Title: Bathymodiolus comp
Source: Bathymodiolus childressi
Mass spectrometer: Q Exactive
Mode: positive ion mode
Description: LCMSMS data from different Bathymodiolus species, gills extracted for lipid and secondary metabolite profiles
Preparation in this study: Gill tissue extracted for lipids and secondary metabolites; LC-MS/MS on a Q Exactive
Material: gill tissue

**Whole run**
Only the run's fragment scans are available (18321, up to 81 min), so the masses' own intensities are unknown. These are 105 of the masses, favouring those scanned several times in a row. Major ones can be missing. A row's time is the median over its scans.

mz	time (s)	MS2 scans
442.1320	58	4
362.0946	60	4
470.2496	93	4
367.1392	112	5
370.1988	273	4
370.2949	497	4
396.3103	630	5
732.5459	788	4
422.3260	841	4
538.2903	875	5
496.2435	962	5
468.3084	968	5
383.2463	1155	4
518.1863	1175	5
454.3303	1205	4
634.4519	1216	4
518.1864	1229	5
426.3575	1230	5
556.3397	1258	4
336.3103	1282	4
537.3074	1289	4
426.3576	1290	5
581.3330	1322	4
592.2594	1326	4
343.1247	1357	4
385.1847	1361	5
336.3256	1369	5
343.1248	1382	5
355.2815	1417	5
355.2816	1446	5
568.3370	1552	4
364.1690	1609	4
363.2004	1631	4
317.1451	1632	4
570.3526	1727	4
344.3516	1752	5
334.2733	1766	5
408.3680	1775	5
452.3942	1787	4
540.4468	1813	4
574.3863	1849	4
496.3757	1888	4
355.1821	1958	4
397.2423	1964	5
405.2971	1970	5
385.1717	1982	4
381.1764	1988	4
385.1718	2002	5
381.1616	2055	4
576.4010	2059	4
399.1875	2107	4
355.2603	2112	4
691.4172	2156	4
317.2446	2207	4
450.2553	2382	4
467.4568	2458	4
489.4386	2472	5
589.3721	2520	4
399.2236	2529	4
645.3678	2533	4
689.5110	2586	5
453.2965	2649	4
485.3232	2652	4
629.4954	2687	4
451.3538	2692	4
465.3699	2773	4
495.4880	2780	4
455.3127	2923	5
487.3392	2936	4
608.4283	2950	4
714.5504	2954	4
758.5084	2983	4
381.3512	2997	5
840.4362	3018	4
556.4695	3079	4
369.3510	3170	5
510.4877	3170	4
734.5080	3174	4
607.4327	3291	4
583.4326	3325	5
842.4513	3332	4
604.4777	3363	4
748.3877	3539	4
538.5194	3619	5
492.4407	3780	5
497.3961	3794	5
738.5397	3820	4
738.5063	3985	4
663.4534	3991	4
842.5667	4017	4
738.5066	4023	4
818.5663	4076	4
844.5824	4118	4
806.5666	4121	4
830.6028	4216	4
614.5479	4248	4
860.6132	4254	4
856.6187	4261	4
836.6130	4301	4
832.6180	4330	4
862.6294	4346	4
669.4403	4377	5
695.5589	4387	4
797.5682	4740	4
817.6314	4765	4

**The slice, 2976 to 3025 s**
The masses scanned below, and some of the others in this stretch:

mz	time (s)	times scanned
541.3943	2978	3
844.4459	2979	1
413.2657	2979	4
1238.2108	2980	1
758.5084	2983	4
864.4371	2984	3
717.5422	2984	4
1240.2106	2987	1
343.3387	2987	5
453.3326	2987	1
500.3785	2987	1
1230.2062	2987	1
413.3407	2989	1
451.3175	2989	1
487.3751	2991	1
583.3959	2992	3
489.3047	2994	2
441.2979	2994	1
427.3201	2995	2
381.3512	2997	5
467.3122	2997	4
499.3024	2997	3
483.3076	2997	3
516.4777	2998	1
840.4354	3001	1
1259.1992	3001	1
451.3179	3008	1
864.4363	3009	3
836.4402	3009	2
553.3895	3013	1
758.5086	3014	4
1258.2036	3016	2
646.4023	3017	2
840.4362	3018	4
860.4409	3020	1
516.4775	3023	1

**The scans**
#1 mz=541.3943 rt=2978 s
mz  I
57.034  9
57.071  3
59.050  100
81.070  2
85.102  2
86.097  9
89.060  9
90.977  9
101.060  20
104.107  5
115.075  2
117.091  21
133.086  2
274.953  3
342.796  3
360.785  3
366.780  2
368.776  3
Likely PPG (9), CC(O)COC(C)COC(C)COC(C)COC(C)COC(C)COC(C)COC(C)COC(C)CO (C27H56O10, [M+H]+). Confidence 0.71.
Candidates for C27H56O10 [M+H]+, with the chance of each: PPG (9), CC(O)COC(C)COC(C)COC(C)COC(C)COC(C)COC(C)COC(C)COC(C)CO: 0.71 | not listed: 0.29
Peak formulas, by exact mass: 57.034: C3H5O+ | 59.050: C3H7O+ | 89.060: C4H9O2+ (piece *COC(C)CO) | 101.060: C5H9O2+ | 117.091: C6H13O2+

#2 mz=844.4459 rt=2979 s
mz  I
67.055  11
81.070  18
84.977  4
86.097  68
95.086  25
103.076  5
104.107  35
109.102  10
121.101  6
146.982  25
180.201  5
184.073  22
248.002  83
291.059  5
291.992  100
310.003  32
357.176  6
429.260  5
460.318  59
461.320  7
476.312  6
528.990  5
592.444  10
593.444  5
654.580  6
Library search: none. No formula scored well. Low-mass fragments fit 121.101 C9H13+, 109.102 C8H13+, 104.107 C5H14NO+, 103.076 C5H11O2+, 95.086 C7H11+, 86.097 C5H12N+, 81.070 C6H9+, 67.055 C5H7+.

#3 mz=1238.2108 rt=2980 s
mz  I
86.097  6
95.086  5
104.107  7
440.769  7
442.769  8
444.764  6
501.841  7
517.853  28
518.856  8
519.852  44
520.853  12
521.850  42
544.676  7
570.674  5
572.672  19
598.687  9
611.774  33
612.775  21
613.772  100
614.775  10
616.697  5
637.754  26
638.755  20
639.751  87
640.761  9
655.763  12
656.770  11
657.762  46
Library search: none. No formula scored well. Low-mass fragments fit 104.107 C5H14NO+, 95.086 C7H11+, 86.097 C5H12N+.

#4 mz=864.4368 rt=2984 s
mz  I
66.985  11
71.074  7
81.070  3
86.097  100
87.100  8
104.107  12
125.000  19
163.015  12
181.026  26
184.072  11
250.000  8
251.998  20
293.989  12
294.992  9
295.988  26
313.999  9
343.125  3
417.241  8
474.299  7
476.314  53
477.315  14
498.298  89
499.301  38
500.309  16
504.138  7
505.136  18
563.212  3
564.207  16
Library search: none. No formula scored well. Low-mass fragments fit 104.107 C5H14NO+, 86.097 C5H12N+.

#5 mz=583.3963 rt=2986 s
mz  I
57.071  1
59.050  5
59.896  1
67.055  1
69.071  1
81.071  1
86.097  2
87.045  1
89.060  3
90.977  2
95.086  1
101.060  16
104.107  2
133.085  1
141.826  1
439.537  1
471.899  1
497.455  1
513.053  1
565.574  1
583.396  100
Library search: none. No formula scored well. Low-mass fragments fit 104.107 C5H14NO+, 101.060 C5H9O2+, 89.060 C4H9O2+, 87.045 C4H7O2+, 86.097 C5H12N+, 81.071 C6H9+, 69.071 C5H9+, 67.055 C5H7+, 59.050 C3H7O+, 57.071 C4H9+.

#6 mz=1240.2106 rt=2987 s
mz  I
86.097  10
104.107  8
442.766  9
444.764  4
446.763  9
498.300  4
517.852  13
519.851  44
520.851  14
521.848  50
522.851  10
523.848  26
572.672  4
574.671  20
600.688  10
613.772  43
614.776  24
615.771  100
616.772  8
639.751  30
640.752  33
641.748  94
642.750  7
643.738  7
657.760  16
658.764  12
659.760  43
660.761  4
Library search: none. No formula scored well. Low-mass fragments fit 104.107 C5H14NO+, 86.097 C5H12N+.

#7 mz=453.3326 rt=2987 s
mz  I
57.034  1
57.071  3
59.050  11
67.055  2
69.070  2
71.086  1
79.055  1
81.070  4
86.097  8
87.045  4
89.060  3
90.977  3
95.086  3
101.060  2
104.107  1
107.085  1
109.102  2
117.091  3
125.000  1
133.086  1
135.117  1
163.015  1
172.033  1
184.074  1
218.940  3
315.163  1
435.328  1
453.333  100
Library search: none. Formula candidates: C25H45N2O5+, score 0.54. Under C25H45N2O5+: peaks explained: 135.117 C10H15+, 117.091 C6H13O2+, 109.102 C8H13+, 107.085 C8H11+, 104.107 C5H14NO+, 101.060 C5H9O2+, 95.086 C7H11+, 87.045 C4H7O2+, 86.097 C5H12N+, 81.070 C6H9+, 79.055 C6H7+, 71.086 C5H11+, 69.070 C5H9+, 67.055 C5H7+, 59.050 C3H7O+, 57.071 C4H9+, 57.034 C3H5O+.

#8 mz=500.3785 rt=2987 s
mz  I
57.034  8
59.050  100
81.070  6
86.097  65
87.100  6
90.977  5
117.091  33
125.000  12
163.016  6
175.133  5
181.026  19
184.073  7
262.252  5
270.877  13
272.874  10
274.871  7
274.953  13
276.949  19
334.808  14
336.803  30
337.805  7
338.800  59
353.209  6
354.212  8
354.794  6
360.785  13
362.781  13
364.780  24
Best ion formula, uncertain: C24H54NO9+.

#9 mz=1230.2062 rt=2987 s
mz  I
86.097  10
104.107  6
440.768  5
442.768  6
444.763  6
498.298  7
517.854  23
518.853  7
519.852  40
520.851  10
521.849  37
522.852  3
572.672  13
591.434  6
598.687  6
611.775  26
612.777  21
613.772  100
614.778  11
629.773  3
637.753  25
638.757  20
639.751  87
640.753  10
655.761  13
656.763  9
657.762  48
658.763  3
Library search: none. No formula scored well. Low-mass fragments fit 104.107 C5H14NO+, 86.097 C5H12N+.

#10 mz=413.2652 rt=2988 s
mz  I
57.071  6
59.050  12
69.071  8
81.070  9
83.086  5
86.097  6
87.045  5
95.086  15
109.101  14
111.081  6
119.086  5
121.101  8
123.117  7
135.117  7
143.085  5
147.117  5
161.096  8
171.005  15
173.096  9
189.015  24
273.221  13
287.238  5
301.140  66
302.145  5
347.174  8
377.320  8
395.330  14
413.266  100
Best ion formula, uncertain: C24H38NaO4+. Confidence 0.68. Class: Benzene and substituted derivatives.
Peak formulas, by exact mass: 57.071: C4H9+ | 59.050: C3H7O+ | 69.071: C5H9+ | 81.070: C6H9+ | 83.086: C6H11+ | 87.045: C4H7O2+ | 95.086: C7H11+ | 109.101: C8H13+ | 111.081: C7H11O+ | 119.086: C9H11+ | 121.101: C9H13+ | 123.117: C9H15+ | 135.117: C10H15+ | 143.085: C11H11+ | 147.117: C11H15+ | 161.096: C11H13O+ | 173.096: C12H13O+ | 189.015: C8H6NaO4+ | 273.221: C19H29O+ | 287.238: C20H31O+ | 413.266: C24H38NaO4+ precursor

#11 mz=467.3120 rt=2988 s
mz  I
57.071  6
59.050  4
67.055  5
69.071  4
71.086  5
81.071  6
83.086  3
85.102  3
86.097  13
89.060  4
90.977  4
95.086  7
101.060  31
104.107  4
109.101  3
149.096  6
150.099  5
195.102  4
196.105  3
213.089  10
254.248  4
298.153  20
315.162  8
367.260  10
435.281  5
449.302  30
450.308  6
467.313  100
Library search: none. Formula candidates: C25H43N2O6+, score 0.53. The first would be C25H42N2O6 as [M+H]+. Under C25H43N2O6+: fragment formulas: 449.302 C25H41N2O5+, 367.260 C20H35N2O4+, 254.248 C16H32NO+, 195.102 C11H15O3+, 149.096 C10H13O+, 109.101 C8H13+, 104.107 C5H14NO+, 101.060 C5H9O2+, 95.086 C7H11+, 86.097 C5H12N+, 85.102 C6H13+, 83.086 C6H11+, 81.071 C6H9+, 71.086 C5H11+, 69.071 C5H9+, 67.055 C5H7+, 59.050 C3H7O+, 57.071 C4H9+. Losses from the precursor: H2O to 449.302.

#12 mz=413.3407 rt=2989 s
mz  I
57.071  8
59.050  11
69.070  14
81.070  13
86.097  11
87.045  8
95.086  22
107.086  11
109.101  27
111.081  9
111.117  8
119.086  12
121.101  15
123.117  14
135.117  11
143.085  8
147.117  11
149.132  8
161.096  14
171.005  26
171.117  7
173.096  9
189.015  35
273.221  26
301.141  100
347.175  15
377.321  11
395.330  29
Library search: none. No formula scored well. Losses from the precursor: 2 H2O to 377.321. Low-mass fragments fit 171.117 C13H15+, 149.132 C11H17+, 147.117 C11H15+, 143.085 C11H11+, 135.117 C10H15+, 123.117 C9H15+, 121.101 C9H13+, 119.086 C9H11+, 111.117 C8H15+, 111.081 C7H11O+, 109.101 C8H13+, 107.086 C8H11+, 95.086 C7H11+, 87.045 C4H7O2+, 86.097 C5H12N+, 81.070 C6H9+, 69.070 C5H9+, 59.050 C3H7O+, 57.071 C4H9+.

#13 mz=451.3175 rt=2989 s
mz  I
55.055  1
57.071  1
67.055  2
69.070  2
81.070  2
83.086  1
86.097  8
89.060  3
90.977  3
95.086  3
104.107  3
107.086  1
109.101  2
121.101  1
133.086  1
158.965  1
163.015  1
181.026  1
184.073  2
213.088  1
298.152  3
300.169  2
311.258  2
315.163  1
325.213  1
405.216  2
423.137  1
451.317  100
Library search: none. No formula scored well. Low-mass fragments fit 133.086 C6H13O3+, 121.101 C9H13+, 109.101 C8H13+, 107.086 C8H11+, 104.107 C5H14NO+, 95.086 C7H11+, 89.060 C4H9O2+, 86.097 C5H12N+, 83.086 C6H11+, 81.070 C6H9+, 69.070 C5H9+, 67.055 C5H7+, 57.071 C4H9+, 55.055 C4H7+.

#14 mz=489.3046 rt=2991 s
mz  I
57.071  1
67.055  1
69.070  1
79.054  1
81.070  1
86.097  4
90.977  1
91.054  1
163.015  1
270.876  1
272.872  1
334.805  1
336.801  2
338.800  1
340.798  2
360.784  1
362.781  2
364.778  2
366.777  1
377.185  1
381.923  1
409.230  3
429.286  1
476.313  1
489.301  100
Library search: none. No formula scored well. Low-mass fragments fit 91.054 C7H7+, 86.097 C5H12N+, 81.070 C6H9+, 79.054 C6H7+, 69.070 C5H9+, 67.055 C5H7+, 57.071 C4H9+.

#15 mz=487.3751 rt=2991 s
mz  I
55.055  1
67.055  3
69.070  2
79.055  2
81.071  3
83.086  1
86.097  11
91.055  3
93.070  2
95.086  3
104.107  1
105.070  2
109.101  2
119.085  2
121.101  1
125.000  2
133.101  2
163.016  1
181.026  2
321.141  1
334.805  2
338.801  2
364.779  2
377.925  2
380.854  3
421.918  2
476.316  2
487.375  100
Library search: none. No formula scored well. Low-mass fragments fit 133.101 C10H13+, 121.101 C9H13+, 119.085 C9H11+, 109.101 C8H13+, 105.070 C8H9+, 104.107 C5H14NO+, 95.086 C7H11+, 93.070 C7H9+, 91.055 C7H7+, 86.097 C5H12N+, 83.086 C6H11+, 81.071 C6H9+, 79.055 C6H7+, 69.070 C5H9+, 67.055 C5H7+, 55.055 C4H7+.

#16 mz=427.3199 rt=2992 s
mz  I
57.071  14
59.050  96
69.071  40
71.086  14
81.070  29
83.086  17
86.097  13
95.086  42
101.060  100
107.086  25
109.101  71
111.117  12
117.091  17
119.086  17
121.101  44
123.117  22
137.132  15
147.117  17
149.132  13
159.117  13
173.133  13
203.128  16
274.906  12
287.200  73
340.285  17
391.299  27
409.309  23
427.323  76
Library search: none. No formula scored well. Low-mass fragments fit 173.133 C13H17+, 159.117 C12H15+, 149.132 C11H17+, 147.117 C11H15+, 123.117 C9H15+, 121.101 C9H13+, 119.086 C9H11+, 117.091 C6H13O2+, 111.117 C8H15+, 109.101 C8H13+, 107.086 C8H11+, 101.060 C5H9O2+, 95.086 C7H11+, 86.097 C5H12N+, 83.086 C6H11+, 81.070 C6H9+, 71.086 C5H11+, 69.071 C5H9+, 57.071 C4H9+.

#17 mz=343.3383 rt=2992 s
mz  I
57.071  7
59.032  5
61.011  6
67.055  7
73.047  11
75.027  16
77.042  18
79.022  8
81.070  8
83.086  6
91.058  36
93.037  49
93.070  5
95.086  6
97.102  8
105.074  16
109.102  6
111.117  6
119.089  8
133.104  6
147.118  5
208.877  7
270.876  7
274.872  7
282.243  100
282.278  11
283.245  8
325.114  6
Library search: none. No formula scored well. Low-mass fragments fit 147.118 C11H15+, 111.117 C8H15+, 109.102 C8H13+, 97.102 C7H13+, 95.086 C7H11+, 93.070 C7H9+, 83.086 C6H11+, 81.070 C6H9+, 67.055 C5H7+, 57.071 C4H9+.

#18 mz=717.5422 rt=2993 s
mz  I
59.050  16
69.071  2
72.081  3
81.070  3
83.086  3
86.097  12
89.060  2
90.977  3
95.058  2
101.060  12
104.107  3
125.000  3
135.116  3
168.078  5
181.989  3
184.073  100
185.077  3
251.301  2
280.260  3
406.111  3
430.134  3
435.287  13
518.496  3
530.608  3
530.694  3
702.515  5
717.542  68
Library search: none. No formula scored well. Low-mass fragments fit 101.060 C5H9O2+, 86.097 C5H12N+, 59.050 C3H7O+.

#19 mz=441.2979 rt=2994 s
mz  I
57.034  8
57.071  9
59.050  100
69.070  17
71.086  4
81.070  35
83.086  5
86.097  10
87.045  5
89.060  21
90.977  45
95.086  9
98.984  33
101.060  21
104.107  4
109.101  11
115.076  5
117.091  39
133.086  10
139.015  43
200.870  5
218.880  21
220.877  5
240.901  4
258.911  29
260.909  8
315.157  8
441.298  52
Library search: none. No formula scored well. Low-mass fragments fit 117.091 C6H13O2+, 109.101 C8H13+, 101.060 C5H9O2+, 95.086 C7H11+, 89.060 C4H9O2+, 86.097 C5H12N+, 81.070 C6H9+, 69.070 C5H9+, 59.050 C3H7O+, 57.071 C4H9+, 57.034 C3H5O+.

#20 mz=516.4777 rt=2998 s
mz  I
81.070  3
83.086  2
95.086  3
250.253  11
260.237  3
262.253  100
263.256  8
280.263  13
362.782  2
A weak lead: Cer 34:3;O2, C34H63NO3, [M+H-H2O]+. Confidence 0.57.
Peak formulas, by exact mass: 250.253: C17H32N+ | 262.253: C18H32N+

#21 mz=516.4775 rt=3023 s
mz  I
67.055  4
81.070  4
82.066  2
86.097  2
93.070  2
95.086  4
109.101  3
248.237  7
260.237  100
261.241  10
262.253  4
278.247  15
A weak lead: Cer 34:3;O2, C34H63NO3, [M+H-H2O]+. Confidence 0.70.
Peak formulas, by exact mass: 95.086: C7H11+ | 248.237: C17H30N+ | 260.237: C18H30N+

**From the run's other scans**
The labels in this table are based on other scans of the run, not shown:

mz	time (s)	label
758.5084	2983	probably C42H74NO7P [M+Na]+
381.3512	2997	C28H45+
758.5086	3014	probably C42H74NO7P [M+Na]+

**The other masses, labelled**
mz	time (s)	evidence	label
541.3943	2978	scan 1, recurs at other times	likely PPG (9), C27H56O10 [M+H]+, usually a lab contaminant (perhaps background, or a peak's tail)
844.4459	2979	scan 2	unassigned
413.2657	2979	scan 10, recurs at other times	tentatively C24H38NaO4+ (perhaps background, or a peak's tail)
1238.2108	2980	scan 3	unassigned
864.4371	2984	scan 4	unassigned
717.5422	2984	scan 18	unassigned
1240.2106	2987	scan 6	unassigned
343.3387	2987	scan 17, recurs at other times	unassigned (perhaps background, or a peak's tail)
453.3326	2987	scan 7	unassigned
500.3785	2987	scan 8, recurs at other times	tentatively C24H54NO9+ (perhaps background, or a peak's tail)
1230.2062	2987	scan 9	unassigned
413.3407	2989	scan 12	unassigned
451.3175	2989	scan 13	unassigned
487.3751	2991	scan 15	unassigned
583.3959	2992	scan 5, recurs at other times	unassigned (perhaps background, or a peak's tail)
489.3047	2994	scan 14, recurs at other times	unassigned (perhaps background, or a peak's tail)
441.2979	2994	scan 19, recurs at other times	unassigned (perhaps background, or a peak's tail)
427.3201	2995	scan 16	unassigned
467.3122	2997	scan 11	unassigned
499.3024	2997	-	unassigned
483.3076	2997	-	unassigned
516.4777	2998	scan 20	tentatively Cer 34:3;O2, C34H63NO3 [M+H-H2O]+
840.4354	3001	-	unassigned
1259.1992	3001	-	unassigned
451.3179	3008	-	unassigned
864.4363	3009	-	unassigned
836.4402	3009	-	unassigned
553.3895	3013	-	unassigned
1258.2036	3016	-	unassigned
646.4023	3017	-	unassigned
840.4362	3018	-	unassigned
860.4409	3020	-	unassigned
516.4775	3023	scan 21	tentatively Cer 34:3;O2, C34H63NO3 [M+H-H2O]+